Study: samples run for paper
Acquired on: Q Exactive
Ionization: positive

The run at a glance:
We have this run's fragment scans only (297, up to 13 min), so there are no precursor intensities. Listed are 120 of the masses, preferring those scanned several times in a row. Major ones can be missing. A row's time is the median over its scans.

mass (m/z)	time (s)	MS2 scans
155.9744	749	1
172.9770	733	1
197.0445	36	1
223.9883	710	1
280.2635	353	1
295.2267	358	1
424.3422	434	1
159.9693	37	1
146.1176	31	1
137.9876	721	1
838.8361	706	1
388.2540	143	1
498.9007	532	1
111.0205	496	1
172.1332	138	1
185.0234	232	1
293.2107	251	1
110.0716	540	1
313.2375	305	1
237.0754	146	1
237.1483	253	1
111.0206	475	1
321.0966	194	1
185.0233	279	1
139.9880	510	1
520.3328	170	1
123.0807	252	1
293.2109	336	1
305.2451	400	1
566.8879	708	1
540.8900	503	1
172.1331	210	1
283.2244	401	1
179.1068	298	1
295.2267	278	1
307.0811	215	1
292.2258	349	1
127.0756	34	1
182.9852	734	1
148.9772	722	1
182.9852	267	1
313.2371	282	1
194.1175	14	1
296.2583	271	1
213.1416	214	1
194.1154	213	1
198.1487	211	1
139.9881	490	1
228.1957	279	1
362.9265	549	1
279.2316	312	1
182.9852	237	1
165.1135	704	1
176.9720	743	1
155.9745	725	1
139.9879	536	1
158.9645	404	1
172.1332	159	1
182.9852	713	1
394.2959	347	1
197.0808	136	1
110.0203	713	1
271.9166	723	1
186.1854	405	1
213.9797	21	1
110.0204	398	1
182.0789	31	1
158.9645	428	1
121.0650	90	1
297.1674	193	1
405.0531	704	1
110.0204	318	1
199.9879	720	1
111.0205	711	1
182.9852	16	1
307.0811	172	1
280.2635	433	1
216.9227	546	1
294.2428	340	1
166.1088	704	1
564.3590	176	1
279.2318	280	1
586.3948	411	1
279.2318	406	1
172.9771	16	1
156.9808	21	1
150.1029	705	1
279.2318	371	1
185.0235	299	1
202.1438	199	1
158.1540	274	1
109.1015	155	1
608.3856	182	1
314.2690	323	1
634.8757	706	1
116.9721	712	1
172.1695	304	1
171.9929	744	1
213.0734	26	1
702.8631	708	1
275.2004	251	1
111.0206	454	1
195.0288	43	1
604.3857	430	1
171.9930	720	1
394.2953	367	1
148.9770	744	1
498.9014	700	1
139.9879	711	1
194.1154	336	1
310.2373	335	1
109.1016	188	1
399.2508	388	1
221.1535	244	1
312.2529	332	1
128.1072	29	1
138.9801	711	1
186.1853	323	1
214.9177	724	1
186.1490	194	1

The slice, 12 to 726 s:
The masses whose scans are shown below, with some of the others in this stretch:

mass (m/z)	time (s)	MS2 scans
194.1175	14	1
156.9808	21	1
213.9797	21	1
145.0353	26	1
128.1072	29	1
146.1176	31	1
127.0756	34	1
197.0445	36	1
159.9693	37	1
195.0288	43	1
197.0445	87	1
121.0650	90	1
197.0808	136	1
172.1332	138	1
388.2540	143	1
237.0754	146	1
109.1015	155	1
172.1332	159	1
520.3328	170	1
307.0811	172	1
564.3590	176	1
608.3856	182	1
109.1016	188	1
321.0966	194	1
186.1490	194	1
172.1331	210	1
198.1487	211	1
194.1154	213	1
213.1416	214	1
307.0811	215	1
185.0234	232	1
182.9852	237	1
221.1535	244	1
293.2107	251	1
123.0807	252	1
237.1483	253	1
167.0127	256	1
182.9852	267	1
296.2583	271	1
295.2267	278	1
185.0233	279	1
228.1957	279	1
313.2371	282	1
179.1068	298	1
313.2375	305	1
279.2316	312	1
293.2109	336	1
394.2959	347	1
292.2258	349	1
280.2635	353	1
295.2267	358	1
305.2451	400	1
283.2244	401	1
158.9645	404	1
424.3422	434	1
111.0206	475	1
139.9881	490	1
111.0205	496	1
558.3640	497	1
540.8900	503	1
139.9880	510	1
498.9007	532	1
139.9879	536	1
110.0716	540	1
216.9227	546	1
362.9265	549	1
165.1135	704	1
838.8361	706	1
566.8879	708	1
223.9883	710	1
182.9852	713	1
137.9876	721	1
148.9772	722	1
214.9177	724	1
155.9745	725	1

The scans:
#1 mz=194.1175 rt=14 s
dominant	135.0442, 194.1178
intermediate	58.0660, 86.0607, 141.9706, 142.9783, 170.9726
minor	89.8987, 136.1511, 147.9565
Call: The ion is C11H16NO2+. Another ion of the same compound would help confirm this.
Peak formulas, by exact mass:
194.1178: C11H16NO2+ (precursor)
135.0442: C8H7O2+ (loss of C3H9N)
86.0607: C4H8NO+
58.0660: C3H8N+

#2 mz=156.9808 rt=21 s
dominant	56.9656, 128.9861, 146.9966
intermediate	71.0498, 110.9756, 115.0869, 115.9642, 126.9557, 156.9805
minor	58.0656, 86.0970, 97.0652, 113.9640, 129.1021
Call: Precursor loses CO to 128.9861, CH2O2 to 110.9756. Formula: undetermined. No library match.

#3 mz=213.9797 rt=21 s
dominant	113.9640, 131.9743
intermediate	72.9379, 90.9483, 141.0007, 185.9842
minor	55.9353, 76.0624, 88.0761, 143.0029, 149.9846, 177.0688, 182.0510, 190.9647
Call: Reads as inorganic or metal-containing ion.

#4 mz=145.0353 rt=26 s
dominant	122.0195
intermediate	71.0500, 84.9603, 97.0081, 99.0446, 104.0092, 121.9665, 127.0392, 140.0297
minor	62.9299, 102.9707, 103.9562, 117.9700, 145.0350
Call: Formula: undetermined. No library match.

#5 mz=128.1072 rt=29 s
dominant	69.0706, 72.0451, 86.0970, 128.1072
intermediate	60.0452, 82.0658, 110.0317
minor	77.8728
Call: The ion is C7H14NO+.
Peak formulas, by exact mass:
128.1072: C7H14NO+ (precursor)
86.0970: C5H12N+ (loss of C2H2O)
82.0658: C5H8N+ (loss of C2H6O)
72.0451: C3H6NO+ (loss of C4H8)
69.0706: C5H9+ (loss of C2H5NO)
60.0452: C2H6NO+ (loss of C5H8)

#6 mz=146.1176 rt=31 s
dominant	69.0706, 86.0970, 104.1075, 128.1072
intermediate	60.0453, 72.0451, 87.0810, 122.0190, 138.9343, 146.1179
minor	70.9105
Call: The ion is C7H16NO2+.
Peak formulas, by exact mass:
146.1179: C7H16NO2+ (precursor)
128.1072: C7H14NO+ (loss of H2O)
104.1075: C5H14NO+ (loss of C2H2O)
87.0810: C5H11O+ (loss of C2H5NO)
86.0970: C5H12N+ (loss of C2H4O2)
72.0451: C3H6NO+ (loss of C4H10O)
69.0706: C5H9+ (loss of C2H7NO2)
60.0453: C2H6NO+ (loss of C5H10O)

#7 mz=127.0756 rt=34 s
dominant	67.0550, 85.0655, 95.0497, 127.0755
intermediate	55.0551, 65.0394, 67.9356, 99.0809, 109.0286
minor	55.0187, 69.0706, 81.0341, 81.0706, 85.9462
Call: The ion is C7H11O2+.
Structure candidates for C7H10O2 [M+H]+, most likely first:
Methyl sorbate, CC=CC=CC(=O)OC (32%)
not listed (68%)
Peak formulas, by exact mass:
127.0755: C7H11O2+ (precursor)
99.0809: C6H11O+ (loss of CO)
95.0497: C6H7O+ (loss of CH4O)
85.0655: C5H9O+ (loss of C2H2O)
81.0706: C6H9+ (loss of CH2O2)
69.0706: C5H9+ (loss of C2H2O2)
67.0550: C5H7+ (loss of C2H4O2)
65.0394: C5H5+ (loss of C2H6O2)
55.0551: C4H7+ (loss of C3H4O2)

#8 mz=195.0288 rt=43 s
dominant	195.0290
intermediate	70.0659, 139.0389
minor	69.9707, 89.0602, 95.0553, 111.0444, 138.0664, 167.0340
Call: Precursor loses CO to 167.0340. Formula: undetermined. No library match.

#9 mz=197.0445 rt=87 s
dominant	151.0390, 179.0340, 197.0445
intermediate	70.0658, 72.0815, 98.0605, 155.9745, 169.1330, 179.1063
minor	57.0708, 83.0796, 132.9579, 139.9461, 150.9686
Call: Precursor loses H2O to 179.0340, CH2O2 to 151.0390. Low-mass fragments fit 151.0390 C8H7O3+. Formula: undetermined. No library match.

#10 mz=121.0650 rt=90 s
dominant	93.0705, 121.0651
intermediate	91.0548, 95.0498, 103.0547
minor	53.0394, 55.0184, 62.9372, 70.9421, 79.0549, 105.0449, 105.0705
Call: The ion is C8H9O+.
Peak formulas, by exact mass:
121.0651: C8H9O+ (precursor)
103.0547: C8H7+ (loss of H2O)
95.0498: C6H7O+ (loss of C2H2)
93.0705: C7H9+ (loss of CO)
91.0548: C7H7+ (loss of CH2O)
53.0394: C4H5+ (loss of C4H4O)

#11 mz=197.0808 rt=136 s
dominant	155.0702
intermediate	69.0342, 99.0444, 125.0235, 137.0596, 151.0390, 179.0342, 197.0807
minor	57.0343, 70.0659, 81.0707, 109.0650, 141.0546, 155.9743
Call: The ion is C10H13O4+.
Structure candidates for C10H12O4 [M+H]+, most likely first:
CC(=O)C(C)c1cc(O)c(C)c(=O)o1 (in silico) (16%)
1-(5-acetyl-4-hydroxy-3-methylfuran-2-yl)propan-1-one, CCC(=O)c1oc(C(C)=O)c(O)c1C (12%)
Decarestrictine F, CC1CC2OC2C=CC(=O)CC(=O)O1 (4%)
Cantharidin, CC12C(=O)OC(=O)C1(C)C1CCC2O1 (4%)
not listed (64%)
Peak formulas, by exact mass:
197.0807: C10H13O4+ (precursor)
155.0702: C8H11O3+ (loss of C2H2O)
151.0390: C8H7O3+ (loss of C2H6O)
137.0596: C8H9O2+ (loss of C2H4O2)
125.0235: C6H5O3+ (loss of C4H8O)
109.0650: C7H9O+ (loss of C3H4O3)
99.0444: C5H7O2+ (loss of C5H6O2)
69.0342: C4H5O+

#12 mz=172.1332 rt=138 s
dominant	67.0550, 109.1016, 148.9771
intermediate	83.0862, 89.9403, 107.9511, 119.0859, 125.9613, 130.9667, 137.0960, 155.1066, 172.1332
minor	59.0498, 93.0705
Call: Likely formula C9H14O2 ([M+NH4]+, ion C9H18NO2+).
Peak formulas, by exact mass:
172.1332: C9H18NO2+ (precursor)
155.1066: C9H15O2+ (loss of NH3)
137.0960: C9H13O+ (loss of H2O + NH3)
119.0859: C9H11+ (loss of 2 H2O + NH3)
109.1016: C8H13+ (loss of CH5NO2)
93.0705: C7H9+
83.0862: C6H11+ (loss of C3H7NO2)
67.0550: C5H7+
59.0498: C3H7O+

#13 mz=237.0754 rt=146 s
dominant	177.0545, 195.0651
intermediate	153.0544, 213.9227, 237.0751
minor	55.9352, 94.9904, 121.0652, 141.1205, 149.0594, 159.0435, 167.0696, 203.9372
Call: Precursor loses C2H2O to 195.0651, C2H4O2 to 177.0545. Formula: undetermined. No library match.

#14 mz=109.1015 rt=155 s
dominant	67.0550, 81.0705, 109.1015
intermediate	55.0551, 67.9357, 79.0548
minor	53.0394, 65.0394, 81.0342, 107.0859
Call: The ion is C8H13+.
Peak formulas, by exact mass:
109.1015: C8H13+ (precursor)
81.0705: C6H9+ (loss of C2H4)
79.0548: C6H7+ (loss of C2H6)
67.0550: C5H7+ (loss of C3H6)
55.0551: C4H7+ (loss of C4H6)

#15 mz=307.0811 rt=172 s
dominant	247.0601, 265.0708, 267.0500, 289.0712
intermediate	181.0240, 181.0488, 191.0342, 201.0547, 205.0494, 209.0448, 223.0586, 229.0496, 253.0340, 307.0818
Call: Best ion formula, uncertain: C15H15O7+.
Structure candidates for C15H14O7 [M+H]+, most likely first:
COC1CC(c2c(O)cc3cc(C)oc(=O)c3c2O)OC1=O (16%)
not listed (84%)
Peak formulas, by exact mass:
307.0818: C15H15O7+ (precursor)
289.0712: C15H13O6+ (loss of H2O)
267.0500: C12H11O7+ (loss of C3H4)
265.0708: C13H13O6+ (loss of C2H2O)
247.0601: C13H11O5+ (loss of C2H4O2)
229.0496: C13H9O4+ (loss of C2H6O3)
209.0448: C10H9O5+ (loss of C5H6O2)
205.0494: C11H9O4+
201.0547: C12H9O3+
191.0342: C10H7O4+

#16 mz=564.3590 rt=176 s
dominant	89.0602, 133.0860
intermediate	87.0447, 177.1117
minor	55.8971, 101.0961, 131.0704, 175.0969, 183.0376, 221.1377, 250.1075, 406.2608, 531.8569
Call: Level 3: C24H50O13 | [M+NH4]+ | dodecaethylene glycol or isomer | OCCOCCOCCOCCOCCOCCOCCOCCOCCOCCOCCOCCO.
Peak formulas, by exact mass:
175.0969: C8H15O4+
133.0860: C6H13O3+
131.0704: C6H11O3+
89.0602: C4H9O2+
87.0447: C4H7O2+

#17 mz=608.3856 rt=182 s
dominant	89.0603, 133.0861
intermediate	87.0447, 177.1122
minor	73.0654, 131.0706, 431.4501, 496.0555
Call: Best structure, with high confidence: HO-PEG13-OH, OCCOCCOCCOCCOCCOCCOCCOCCOCCOCCOCCOCCOCCO (C26H54O14, [M+NH4]+).
Structure candidates for C26H54O14 [M+NH4]+, most likely first:
HO-PEG13-OH, OCCOCCOCCOCCOCCOCCOCCOCCOCCOCCOCCOCCOCCO (97%)
not listed (3%)
Peak formulas, by exact mass:
177.1122: C8H17O4+
133.0861: C6H13O3+
89.0603: C4H9O2+
87.0447: C4H7O2+

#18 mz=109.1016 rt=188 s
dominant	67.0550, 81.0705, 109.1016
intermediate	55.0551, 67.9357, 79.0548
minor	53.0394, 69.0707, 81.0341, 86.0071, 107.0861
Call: The ion is C8H13+.
Peak formulas, by exact mass:
109.1016: C8H13+ (precursor)
81.0705: C6H9+ (loss of C2H4)
79.0548: C6H7+ (loss of C2H6)
67.0550: C5H7+ (loss of C3H6)
55.0551: C4H7+ (loss of C4H6)

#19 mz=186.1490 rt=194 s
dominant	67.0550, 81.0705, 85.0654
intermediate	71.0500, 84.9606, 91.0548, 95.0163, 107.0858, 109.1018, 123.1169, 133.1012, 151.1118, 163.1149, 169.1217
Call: The ion is C10H20NO2+.
Peak formulas, by exact mass:
151.1118: C10H15O+ (loss of H2O + NH3)
133.1012: C10H13+ (loss of 2 H2O + NH3)
123.1169: C9H15+ (loss of CH5NO2)
109.1018: C8H13+ (loss of C2H7NO2)
107.0858: C8H11+
91.0548: C7H7+
85.0654: C5H9O+
81.0705: C6H9+
71.0500: C4H7O+
67.0550: C5H7+

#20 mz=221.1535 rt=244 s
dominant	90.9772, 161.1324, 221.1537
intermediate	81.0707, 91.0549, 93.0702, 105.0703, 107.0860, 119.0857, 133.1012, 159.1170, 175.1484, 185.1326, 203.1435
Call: Likely formula C14H20O2 ([M+H]+, ion C14H21O2+).
Peak formulas, by exact mass:
221.1537: C14H21O2+ (precursor)
203.1435: C14H19O+ (loss of H2O)
185.1326: C14H17+ (loss of 2 H2O)
175.1484: C13H19+ (loss of CH2O2)
161.1324: C12H17+ (loss of C2H4O2)
159.1170: C12H15+ (loss of C2H6O2)
133.1012: C10H13+ (loss of C4H8O2)
119.0857: C9H11+
107.0860: C8H11+
105.0703: C8H9+
93.0702: C7H9+
91.0549: C7H7+
81.0707: C6H9+

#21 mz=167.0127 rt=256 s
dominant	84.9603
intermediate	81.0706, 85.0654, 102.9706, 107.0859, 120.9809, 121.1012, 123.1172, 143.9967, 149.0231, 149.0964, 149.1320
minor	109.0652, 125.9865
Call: Reads as inorganic or metal-containing ion.

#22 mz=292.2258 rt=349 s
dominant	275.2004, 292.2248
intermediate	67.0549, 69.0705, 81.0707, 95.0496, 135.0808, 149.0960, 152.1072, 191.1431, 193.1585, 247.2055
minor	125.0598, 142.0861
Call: Precursor loses NH3 to 275.2004, CH3NO to 247.2055. Low-mass fragments fit 152.1072 C9H14NO+, 135.0808 C9H11O+, 125.0598 C7H9O2+, 95.0496 C6H7O+, 69.0705 C5H9+, 67.0549 C5H7+. Formula: undetermined. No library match.

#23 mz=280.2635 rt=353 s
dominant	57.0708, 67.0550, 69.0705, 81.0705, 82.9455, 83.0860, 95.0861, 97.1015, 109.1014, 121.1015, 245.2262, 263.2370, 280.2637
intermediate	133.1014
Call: The ion is C18H34NO+. Class: Fatty Acyls.
Peak formulas, by exact mass:
280.2637: C18H34NO+ (precursor)
263.2370: C18H31O+ (loss of NH3)
133.1014: C10H13+
121.1015: C9H13+
109.1014: C8H13+
97.1015: C7H13+
95.0861: C7H11+
83.0860: C6H11+
81.0705: C6H9+
69.0705: C5H9+
67.0550: C5H7+
57.0708: C4H9+

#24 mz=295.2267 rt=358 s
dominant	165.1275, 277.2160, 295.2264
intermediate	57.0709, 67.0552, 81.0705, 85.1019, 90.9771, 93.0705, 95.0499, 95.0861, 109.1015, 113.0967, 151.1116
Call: The ion is C18H31O3+.
Structure candidates for C18H30O3 [M+H]+, most likely first:
8-(5-hexylfuran-2-yl)octanoic acid, CCCCCCc1ccc(CCCCCCCC(=O)O)o1 (23%)
not listed (77%)
Peak formulas, by exact mass:
295.2264: C18H31O3+ (precursor)
165.1275: C11H17O+
151.1116: C10H15O+
113.0967: C7H13O+
109.1015: C8H13+
95.0861: C7H11+
95.0499: C6H7O+
93.0705: C7H9+
85.1019: C6H13+
81.0705: C6H9+
67.0552: C5H7+
57.0709: C4H9+

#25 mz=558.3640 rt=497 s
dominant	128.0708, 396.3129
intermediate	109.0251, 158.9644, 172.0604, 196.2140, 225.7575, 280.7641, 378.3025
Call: Tentatively Epicoccamide, CC(CCCCCCCCCCCCCCOC1OC(CO)C(O)C(O)C1O)C(O)=C1C(=O)C(C)N(C)C1=O or a related isomer (C29H51NO9, [M+H]+).
Peak formulas, by exact mass:
396.3129: C23H42NO4+
378.3025: C23H40NO3+
172.0604: C7H10NO4+
128.0708: C6H10NO2+

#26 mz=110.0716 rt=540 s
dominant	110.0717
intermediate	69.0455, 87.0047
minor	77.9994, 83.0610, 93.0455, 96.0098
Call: Best ion formula, uncertain: C5H8N3+.

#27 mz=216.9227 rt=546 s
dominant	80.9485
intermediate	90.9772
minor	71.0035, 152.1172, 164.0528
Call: Reads as inorganic or metal-containing ion.

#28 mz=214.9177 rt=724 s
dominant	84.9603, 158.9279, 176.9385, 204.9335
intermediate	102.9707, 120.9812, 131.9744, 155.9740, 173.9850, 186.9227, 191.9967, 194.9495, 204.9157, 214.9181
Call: Reads as inorganic or metal-containing ion.

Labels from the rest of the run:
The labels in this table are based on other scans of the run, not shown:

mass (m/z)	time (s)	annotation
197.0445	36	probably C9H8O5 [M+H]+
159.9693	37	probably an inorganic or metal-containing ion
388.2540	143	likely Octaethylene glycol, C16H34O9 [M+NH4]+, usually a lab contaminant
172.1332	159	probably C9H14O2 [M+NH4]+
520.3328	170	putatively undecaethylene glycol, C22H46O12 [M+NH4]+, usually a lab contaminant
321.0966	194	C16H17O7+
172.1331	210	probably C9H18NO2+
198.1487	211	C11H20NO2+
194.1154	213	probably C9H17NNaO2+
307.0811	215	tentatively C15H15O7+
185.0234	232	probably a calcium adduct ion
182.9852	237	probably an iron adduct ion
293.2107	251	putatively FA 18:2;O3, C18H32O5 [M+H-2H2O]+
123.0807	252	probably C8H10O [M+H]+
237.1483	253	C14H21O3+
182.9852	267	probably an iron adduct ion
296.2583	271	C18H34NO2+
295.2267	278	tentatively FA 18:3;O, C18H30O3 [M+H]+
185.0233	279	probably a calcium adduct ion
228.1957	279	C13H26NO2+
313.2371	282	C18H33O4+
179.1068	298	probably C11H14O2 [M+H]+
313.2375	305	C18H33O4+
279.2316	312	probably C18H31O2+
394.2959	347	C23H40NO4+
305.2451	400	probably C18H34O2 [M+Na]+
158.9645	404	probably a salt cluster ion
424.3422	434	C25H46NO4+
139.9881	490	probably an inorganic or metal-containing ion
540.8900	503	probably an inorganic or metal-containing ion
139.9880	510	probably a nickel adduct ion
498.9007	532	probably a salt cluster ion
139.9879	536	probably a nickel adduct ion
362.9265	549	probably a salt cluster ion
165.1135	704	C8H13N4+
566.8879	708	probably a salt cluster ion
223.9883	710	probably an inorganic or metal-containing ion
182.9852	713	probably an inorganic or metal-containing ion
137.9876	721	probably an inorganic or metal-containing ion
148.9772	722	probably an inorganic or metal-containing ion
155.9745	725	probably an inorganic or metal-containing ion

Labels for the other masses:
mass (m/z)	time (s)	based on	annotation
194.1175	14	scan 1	probably C11H16NO2+
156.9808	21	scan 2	no label
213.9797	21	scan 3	probably an inorganic or metal-containing ion
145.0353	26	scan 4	no label
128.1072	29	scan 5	C7H14NO+
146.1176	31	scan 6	C7H16NO2+
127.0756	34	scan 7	C7H11O2+
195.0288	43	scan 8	no label
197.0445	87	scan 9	no label
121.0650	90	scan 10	C8H9O+
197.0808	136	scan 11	C10H13O4+
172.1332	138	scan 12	probably C9H14O2 [M+NH4]+
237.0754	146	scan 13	no label
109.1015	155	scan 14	C8H13+
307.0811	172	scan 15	tentatively C15H15O7+
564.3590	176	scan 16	tentatively dodecaethylene glycol or an isomer, C24H50O13 [M+NH4]+, usually a lab contaminant
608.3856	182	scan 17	HO-PEG13-OH, C26H54O14 [M+NH4]+, usually a lab contaminant
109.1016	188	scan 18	C8H13+
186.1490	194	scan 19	C10H20NO2+
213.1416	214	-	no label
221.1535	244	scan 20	probably C14H20O2 [M+H]+
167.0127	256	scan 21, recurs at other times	probably an inorganic or metal-containing ion (perhaps background, or a peak's tail)
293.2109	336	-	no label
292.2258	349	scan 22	no label
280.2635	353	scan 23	C18H34NO+
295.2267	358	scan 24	C18H31O3+
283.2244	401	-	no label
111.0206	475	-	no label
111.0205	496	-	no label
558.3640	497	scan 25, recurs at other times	tentatively Epicoccamide or an isomer, C29H51NO9 [M+H]+ (perhaps background, or a peak's tail)
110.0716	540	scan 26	tentatively C5H8N3+
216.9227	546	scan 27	probably an inorganic or metal-containing ion
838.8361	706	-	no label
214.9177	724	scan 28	probably an inorganic or metal-containing ion